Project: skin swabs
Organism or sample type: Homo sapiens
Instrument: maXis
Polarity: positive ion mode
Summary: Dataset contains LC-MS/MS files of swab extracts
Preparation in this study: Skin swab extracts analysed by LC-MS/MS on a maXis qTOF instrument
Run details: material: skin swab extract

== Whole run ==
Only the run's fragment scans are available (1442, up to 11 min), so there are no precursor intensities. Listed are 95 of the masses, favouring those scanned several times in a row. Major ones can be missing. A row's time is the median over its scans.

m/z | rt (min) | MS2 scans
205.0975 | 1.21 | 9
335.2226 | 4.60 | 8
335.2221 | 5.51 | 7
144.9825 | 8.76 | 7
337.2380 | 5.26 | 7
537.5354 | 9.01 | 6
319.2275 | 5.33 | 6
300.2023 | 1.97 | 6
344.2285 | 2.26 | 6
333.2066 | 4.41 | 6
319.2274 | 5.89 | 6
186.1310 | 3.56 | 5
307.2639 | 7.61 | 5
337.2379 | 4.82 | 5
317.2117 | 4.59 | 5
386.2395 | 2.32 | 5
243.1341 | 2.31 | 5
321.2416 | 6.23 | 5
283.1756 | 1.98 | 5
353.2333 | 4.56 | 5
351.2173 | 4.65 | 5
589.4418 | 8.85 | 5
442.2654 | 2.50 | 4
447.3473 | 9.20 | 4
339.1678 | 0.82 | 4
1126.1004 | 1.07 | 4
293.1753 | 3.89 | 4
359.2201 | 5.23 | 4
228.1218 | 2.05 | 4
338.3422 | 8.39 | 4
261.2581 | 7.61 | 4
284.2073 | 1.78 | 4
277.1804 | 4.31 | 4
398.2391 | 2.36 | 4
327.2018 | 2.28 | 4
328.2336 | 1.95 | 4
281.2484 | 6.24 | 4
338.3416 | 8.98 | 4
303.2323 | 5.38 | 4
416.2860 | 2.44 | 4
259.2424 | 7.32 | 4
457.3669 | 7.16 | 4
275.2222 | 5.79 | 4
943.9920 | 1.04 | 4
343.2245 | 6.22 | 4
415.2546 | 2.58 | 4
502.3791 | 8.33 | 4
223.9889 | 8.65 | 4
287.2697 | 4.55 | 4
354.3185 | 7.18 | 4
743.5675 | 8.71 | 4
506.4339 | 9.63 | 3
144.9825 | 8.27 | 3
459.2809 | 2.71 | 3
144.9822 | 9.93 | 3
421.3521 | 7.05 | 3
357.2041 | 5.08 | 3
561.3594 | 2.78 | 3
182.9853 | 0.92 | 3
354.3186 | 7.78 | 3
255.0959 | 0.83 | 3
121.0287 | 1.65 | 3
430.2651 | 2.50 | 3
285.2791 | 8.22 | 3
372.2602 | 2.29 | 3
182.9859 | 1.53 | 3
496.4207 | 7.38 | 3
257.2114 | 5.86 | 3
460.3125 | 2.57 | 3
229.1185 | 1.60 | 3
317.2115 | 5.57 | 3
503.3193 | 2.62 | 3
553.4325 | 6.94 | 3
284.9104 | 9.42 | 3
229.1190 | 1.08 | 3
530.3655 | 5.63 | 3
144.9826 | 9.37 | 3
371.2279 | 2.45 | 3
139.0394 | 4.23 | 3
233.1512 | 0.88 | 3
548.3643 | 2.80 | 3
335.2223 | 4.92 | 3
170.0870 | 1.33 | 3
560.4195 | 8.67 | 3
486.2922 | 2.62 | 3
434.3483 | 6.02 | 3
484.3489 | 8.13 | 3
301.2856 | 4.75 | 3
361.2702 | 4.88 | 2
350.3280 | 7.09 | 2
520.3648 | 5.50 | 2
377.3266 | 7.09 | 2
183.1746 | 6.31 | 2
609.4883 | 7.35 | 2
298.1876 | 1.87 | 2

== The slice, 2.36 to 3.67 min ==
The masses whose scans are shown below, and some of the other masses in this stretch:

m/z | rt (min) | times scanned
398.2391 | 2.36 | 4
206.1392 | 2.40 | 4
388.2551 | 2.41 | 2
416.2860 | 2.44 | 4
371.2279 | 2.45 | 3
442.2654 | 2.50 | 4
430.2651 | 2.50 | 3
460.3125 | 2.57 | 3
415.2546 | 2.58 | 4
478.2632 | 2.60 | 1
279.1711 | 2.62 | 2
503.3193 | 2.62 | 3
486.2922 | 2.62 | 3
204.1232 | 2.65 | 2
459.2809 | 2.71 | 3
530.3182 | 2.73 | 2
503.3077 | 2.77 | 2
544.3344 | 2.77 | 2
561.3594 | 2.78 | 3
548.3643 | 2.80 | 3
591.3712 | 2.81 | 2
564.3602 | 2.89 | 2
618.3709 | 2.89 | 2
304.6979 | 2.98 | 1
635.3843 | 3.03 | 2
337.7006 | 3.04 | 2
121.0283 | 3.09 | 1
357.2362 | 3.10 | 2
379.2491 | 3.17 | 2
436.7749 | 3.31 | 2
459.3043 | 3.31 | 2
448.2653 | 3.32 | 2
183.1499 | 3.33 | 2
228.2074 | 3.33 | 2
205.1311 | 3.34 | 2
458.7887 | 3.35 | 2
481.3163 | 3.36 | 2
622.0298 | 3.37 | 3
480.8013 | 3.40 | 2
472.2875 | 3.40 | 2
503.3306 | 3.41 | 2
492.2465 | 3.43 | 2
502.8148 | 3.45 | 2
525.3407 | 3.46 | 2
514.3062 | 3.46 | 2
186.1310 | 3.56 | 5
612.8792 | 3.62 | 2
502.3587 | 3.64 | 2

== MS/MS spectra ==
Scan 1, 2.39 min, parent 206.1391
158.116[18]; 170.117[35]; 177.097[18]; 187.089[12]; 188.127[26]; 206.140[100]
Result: C9H20NO4+; most likely C9H19NO4 as [M+H]+. No structure assigned.
Ranked candidates for C9H19NO4 [M+H]+:
- 6-(2,3-dihydroxypropylamino)hexanoic acid, O=C(O)CCCCCNCC(O)CO 0.42
- Dexpanthenol, CC(C)(CO)C(O)C(=O)NCCCO 0.04
- not listed 0.54
Annotated peaks:
- 206.140 C9H20NO4+ precursor
- 188.127 C9H18NO3+ loss of H2O
- 170.117 C9H16NO2+ loss of 2 H2O
- 158.116 C8H16NO2+ loss of CH4O2

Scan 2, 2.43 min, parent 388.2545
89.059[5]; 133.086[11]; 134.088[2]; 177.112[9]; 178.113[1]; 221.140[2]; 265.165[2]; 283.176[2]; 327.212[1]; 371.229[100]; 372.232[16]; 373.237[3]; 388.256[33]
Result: Likely Octaethylene glycol, OCCOCCOCCOCCOCCOCCOCCOCCO (C16H34O9, [M+NH4]+).
Ranked candidates for C16H34O9 [M+NH4]+:
- Octaethylene glycol, OCCOCCOCCOCCOCCOCCOCCOCCO 0.89
- not listed 0.11
Annotated peaks:
- 388.256 C16H38NO9+ precursor
- 371.229 C16H35O9+ loss of NH3
- 177.112 C8H17O4+ from *CCOCCOCCOCCO
- 133.086 C6H13O3+ from *CCOCCOCCO
- 89.059 C4H9O2+ from *CCOCCO

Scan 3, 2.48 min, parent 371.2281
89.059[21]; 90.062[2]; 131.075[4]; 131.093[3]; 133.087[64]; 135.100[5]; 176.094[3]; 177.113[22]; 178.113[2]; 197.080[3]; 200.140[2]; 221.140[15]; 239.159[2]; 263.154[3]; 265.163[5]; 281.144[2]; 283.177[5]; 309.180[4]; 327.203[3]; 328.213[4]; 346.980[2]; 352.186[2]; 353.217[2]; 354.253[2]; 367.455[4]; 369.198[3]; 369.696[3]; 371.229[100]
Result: Elutes with scan 2, and the two masses fit one molecule, C16H34O9, as [M+NH4]+ there and [M+H]+ here. So this ion is probably C16H35O9+.
Annotated peaks:
- 371.229 C16H35O9+ precursor
- 327.203 C14H31O8+ loss of C2H4O
- 283.177 C12H27O7+ loss of C4H8O2
- 265.163 C12H25O6+
- 221.140 C10H21O5+
- 197.080 C10H13O4+
- 177.113 C8H17O4+
- 135.100 C6H15O3+
- 133.087 C6H13O3+
- 89.059 C4H9O2+

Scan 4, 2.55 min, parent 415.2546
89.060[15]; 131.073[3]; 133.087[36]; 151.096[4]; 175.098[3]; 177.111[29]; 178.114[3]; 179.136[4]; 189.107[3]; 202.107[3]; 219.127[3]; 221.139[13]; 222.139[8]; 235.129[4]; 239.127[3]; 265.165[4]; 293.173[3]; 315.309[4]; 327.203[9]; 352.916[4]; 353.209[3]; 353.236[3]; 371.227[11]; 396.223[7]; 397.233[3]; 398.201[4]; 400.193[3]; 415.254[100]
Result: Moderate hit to Nonaethylene glycol, OCCOCCOCCOCCOCCOCCOCCOCCOCCO; C18H38O10 as [M+H]+. The formula is firmer than the structure.
Annotated peaks:
- 415.254 C18H39O10+ precursor
- 371.227 C16H35O9+ loss of C2H4O
- 327.203 C14H31O8+ loss of C4H8O2
- 265.165 C12H25O6+
- 221.139 C10H21O5+
- 177.111 C8H17O4+
- 175.098 C8H15O4+
- 133.087 C6H13O3+
- 89.060 C4H9O2+

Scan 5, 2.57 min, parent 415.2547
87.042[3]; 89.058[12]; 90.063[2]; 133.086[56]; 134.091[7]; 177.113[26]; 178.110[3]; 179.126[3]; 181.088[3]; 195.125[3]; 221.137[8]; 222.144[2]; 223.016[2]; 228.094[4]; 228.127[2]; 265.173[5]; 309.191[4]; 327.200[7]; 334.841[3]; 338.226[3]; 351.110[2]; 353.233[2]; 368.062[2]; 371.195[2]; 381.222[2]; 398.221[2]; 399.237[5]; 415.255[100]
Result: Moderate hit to Nonaethylene glycol, OCCOCCOCCOCCOCCOCCOCCOCCOCCO; C18H38O10 as [M+H]+. The formula is firmer than the structure.
Annotated peaks:
- 415.255 C18H39O10+ precursor
- 327.200 C14H31O8+ loss of C4H8O2
- 309.191 C14H29O7+
- 221.137 C10H21O5+
- 195.125 C8H19O5+
- 177.113 C8H17O4+
- 133.086 C6H13O3+
- 89.058 C4H9O2+

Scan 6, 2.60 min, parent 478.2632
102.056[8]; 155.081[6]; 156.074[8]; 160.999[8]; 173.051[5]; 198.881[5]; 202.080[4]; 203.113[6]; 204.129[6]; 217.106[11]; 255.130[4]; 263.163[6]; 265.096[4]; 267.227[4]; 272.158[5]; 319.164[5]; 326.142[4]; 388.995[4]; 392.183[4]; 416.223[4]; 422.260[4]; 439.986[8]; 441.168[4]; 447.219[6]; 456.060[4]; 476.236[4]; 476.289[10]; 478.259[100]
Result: Mass differences fit CH5N to 447.219. Low-mass fragments fit 102.056 C4H8NO2+. No formula scored well. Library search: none.

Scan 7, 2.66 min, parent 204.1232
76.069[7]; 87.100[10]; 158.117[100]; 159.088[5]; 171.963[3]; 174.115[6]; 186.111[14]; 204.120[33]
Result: Ion formula C9H18NO4+; adduct and structure open.
Annotated peaks:
- 186.111 C9H16NO3+ loss of H2O
- 158.117 C8H16NO2+ loss of CH2O2

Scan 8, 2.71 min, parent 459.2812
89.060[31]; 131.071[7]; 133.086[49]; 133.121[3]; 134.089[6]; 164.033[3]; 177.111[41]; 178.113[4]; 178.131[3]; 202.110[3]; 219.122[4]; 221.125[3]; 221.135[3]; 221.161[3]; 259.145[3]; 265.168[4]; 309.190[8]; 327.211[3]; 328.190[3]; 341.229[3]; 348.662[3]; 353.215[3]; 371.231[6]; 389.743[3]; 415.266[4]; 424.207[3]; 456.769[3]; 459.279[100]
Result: C20H42O11, [M+H]+: decaethylene glycol or an isomer (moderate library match). OCCOCCOCCOCCOCCOCCOCCOCCOCCOCCO.
Annotated peaks:
- 459.279 C20H43O11+ precursor
- 371.231 C16H35O9+ loss of C4H8O2
- 353.215 C16H33O8+
- 309.190 C14H29O7+
- 219.122 C10H19O5+
- 177.111 C8H17O4+
- 133.086 C6H13O3+
- 131.071 C6H11O3+
- 89.060 C4H9O2+

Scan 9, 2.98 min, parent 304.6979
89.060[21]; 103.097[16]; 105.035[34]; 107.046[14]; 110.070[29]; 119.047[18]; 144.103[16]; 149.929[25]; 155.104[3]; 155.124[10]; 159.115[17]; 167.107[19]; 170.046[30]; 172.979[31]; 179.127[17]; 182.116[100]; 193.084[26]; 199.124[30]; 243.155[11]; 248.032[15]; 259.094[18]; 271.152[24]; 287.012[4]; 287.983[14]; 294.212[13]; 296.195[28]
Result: Low-mass fragments fit 103.097 C3H11N4+, 89.060 C4H9O2+. Commonly read as 89.060 (polyethylene glycol unit), though other structures fit. No formula scored well. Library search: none.

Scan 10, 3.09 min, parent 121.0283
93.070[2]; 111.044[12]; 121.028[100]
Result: Ion formula probably C7H5O2+.

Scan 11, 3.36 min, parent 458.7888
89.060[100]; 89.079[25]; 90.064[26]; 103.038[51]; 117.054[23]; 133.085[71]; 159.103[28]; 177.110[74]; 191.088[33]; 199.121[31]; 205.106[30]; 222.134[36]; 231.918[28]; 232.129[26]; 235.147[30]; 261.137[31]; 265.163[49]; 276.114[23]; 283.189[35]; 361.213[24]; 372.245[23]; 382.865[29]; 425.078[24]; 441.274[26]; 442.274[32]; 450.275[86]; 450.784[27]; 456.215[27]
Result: Low-mass fragments fit 117.054 C5H9O3+, 103.038 C4H7O3+, 89.060 C4H9O2+. Commonly read as 89.060 (polyethylene glycol unit), though other structures fit. No formula scored well. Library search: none.

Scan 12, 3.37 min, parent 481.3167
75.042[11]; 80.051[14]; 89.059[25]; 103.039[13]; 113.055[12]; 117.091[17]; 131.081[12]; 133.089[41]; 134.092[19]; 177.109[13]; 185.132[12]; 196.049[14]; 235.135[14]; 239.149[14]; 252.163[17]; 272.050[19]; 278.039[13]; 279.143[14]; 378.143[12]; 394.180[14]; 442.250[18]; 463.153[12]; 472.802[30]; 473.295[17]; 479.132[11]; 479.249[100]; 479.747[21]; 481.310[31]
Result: Ion formula probably C25H46NaO7+. This spectrum alone may not be enough to confirm it. Much of the strong signal is not assigned to this ion.

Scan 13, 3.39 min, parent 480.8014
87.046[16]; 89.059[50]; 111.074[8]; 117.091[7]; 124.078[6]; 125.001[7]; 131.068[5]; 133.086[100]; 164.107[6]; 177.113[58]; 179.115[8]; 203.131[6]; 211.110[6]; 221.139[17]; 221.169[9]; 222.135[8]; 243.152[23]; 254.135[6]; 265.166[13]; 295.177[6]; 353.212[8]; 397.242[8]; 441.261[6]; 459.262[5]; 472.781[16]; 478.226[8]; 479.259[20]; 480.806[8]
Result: Low-mass fragments fit 89.059 C4H9O2+, 87.046 C4H7O2+. Commonly read as 89.059 (polyethylene glycol unit), though other structures fit. No formula scored well. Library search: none.

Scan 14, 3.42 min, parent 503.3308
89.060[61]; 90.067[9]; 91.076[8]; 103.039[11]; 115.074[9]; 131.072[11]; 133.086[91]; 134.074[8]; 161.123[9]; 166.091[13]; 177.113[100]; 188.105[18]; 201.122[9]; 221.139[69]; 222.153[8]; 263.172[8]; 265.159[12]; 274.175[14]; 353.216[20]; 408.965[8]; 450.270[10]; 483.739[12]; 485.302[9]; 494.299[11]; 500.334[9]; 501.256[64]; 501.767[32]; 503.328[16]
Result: Low-mass fragments fit 91.076 C4H11O2+, 89.060 C4H9O2+. Commonly read as 89.060 (polyethylene glycol unit), though other structures fit. No formula scored well. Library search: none.

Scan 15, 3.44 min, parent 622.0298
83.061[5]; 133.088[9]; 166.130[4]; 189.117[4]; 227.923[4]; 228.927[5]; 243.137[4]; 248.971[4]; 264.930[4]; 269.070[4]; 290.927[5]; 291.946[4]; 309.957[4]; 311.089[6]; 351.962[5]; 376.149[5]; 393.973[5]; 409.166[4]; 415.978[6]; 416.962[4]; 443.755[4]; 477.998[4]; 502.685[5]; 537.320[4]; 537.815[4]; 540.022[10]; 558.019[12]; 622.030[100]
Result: Mass differences fit CH2O2 + H2O to 558.019. Low-mass fragments fit 83.061 C4H7N2+. No formula scored well. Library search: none.

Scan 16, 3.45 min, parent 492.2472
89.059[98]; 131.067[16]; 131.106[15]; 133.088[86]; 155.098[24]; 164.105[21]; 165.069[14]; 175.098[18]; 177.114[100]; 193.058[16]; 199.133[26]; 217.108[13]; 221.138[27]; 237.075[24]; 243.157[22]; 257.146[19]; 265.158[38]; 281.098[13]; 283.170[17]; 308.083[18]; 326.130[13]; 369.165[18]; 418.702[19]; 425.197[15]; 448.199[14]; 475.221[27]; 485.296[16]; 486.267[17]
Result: Ion formula C22H38NO11+; adduct and structure open. Likely class: Benzene and substituted derivatives. This scan alone may not settle the call.
Annotated peaks:
- 475.221 C22H35O11+ loss of NH3
- 425.197 C18H33O11+ loss of C4H5N
- 283.170 C19H23O2+
- 265.158 C19H21O+
- 243.157 C13H23O4+
- 237.075 C12H13O5+
- 221.138 C10H21O5+
- 217.108 C10H17O5+
- 199.133 C11H19O3+
- 175.098 C8H15O4+
- 165.069 C13H9+
- 164.105 C10H14NO+
- 131.106 C7H15O2+
- 89.059 C4H9O2+

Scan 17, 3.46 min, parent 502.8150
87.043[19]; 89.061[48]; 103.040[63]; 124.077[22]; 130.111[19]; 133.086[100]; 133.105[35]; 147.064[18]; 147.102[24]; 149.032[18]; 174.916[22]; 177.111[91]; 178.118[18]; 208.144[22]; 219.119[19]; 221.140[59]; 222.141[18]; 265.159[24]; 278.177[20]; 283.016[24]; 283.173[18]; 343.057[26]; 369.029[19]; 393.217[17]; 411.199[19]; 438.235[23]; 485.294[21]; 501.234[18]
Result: Low-mass fragments fit 89.061 C4H9O2+, 87.043 C4H7O2+. Commonly read as 89.061 (polyethylene glycol unit), though other structures fit. No formula scored well. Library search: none.

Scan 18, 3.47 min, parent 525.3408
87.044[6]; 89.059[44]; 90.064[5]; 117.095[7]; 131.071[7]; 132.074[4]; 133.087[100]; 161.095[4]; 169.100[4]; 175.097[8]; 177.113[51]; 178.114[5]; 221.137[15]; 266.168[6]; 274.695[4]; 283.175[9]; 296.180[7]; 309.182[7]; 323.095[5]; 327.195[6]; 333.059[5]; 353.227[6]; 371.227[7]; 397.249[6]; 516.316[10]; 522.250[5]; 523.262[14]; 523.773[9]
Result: Low-mass fragments fit 89.059 C4H9O2+, 87.044 C4H7O2+. Commonly read as 89.059 (polyethylene glycol unit), though other structures fit. No formula scored well. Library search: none.

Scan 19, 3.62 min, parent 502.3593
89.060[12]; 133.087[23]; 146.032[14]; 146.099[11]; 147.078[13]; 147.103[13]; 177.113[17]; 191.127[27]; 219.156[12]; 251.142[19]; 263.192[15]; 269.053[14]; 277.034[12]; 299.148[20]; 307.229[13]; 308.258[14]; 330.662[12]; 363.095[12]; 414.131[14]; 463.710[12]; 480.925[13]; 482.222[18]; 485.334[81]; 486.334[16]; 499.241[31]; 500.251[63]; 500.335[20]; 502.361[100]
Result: Mass differences fit NH3 to 485.334. Low-mass fragments fit 89.060 C4H9O2+. Commonly read as 89.060 (polyethylene glycol unit), though other structures fit. No formula scored well. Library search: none.

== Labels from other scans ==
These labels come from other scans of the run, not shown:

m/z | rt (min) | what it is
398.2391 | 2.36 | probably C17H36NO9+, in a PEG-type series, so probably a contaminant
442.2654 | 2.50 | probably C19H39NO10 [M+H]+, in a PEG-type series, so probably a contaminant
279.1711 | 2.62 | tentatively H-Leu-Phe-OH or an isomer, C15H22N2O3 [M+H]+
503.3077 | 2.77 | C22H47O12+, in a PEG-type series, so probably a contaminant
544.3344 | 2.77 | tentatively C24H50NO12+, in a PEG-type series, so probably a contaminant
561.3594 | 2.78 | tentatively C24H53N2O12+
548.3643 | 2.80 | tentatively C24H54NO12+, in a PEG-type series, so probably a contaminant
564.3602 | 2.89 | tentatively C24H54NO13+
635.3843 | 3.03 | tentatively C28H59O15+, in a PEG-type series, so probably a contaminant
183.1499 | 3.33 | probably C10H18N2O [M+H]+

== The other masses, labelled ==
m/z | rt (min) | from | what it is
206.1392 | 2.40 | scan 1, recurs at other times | probably C9H19NO4 [M+H]+ (perhaps background, or a peak's tail)
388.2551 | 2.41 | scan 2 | likely Octaethylene glycol, C16H34O9 [M+NH4]+, usually a lab contaminant
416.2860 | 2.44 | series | likely an ethoxylated polymer, one of a series 44.026 Da apart in neutral mass
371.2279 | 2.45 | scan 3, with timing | probably [M+H]+ of the molecule that gives 388.2551 (likely Octaethylene glycol), usually a lab contaminant
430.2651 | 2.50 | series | likely an ethoxylated polymer, one of a series 44.026 Da apart in neutral mass
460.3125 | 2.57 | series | likely an ethoxylated polymer, one of a series 44.026 Da apart in neutral mass
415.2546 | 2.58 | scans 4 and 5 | tentatively Nonaethylene glycol or an isomer, C18H38O10 [M+H]+, usually a lab contaminant
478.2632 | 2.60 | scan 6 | unknown
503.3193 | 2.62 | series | likely an ethoxylated polymer, one of a series 44.026 Da apart in neutral mass
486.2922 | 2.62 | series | likely an ethoxylated polymer, one of a series 44.026 Da apart in neutral mass
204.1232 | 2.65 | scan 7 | C9H18NO4+
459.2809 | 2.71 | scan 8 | tentatively decaethylene glycol or an isomer, C20H42O11 [M+H]+, usually a lab contaminant
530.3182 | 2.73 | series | likely an ethoxylated polymer, one of a series 44.026 Da apart in neutral mass
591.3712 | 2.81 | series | likely an ethoxylated polymer, one of a series 44.026 Da apart in neutral mass
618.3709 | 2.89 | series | likely an ethoxylated polymer, one of a series 44.026 Da apart in neutral mass
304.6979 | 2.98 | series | likely an ethoxylated polymer, one of a series 44.026 Da apart in neutral mass
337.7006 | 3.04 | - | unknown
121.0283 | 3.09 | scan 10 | tentatively C7H5O2+
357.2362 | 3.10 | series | likely an ethoxylated polymer, one of a series 44.026 Da apart in neutral mass
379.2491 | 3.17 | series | likely an ethoxylated polymer, one of a series 44.026 Da apart in neutral mass
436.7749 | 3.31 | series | likely an ethoxylated polymer, one of a series 44.026 Da apart in neutral mass
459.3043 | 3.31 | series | likely an ethoxylated polymer, one of a series 44.026 Da apart in neutral mass
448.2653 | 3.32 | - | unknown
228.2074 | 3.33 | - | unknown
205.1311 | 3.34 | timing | probably [M+Na]+ of the molecule that gives 183.1499 (C10H18N2O)
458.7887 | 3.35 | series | likely an ethoxylated polymer, one of a series 44.026 Da apart in neutral mass
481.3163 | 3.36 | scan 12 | tentatively C25H46NaO7+ (the spectrum may be mixed), in a PEG-type series, so probably a contaminant
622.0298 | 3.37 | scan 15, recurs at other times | unknown (perhaps background, or a peak's tail)
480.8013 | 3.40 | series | likely an ethoxylated polymer, one of a series 44.026 Da apart in neutral mass
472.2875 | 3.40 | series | likely an ethoxylated polymer, one of a series 44.026 Da apart in neutral mass
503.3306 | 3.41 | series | likely an ethoxylated polymer, one of a series 44.026 Da apart in neutral mass
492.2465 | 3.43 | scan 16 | probably C22H38NO11+, in a PEG-type series, so probably a contaminant
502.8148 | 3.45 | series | likely an ethoxylated polymer, one of a series 44.026 Da apart in neutral mass
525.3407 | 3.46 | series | likely an ethoxylated polymer, one of a series 44.026 Da apart in neutral mass
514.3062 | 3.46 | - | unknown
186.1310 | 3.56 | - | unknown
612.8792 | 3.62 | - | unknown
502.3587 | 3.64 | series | likely an ethoxylated polymer, one of a series 44.026 Da apart in neutral mass

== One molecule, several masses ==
- At 2.41 min, 2 masses probably come from one molecule, likely Octaethylene glycol (C16H34O9), usually a lab contaminant: 388.2551 [M+NH4]+ and 371.2279 [M+H]+.
- At 3.33 min, 2 masses probably come from one molecule, C10H18N2O: 183.1499 [M+H]+ and 205.1311 [M+Na]+.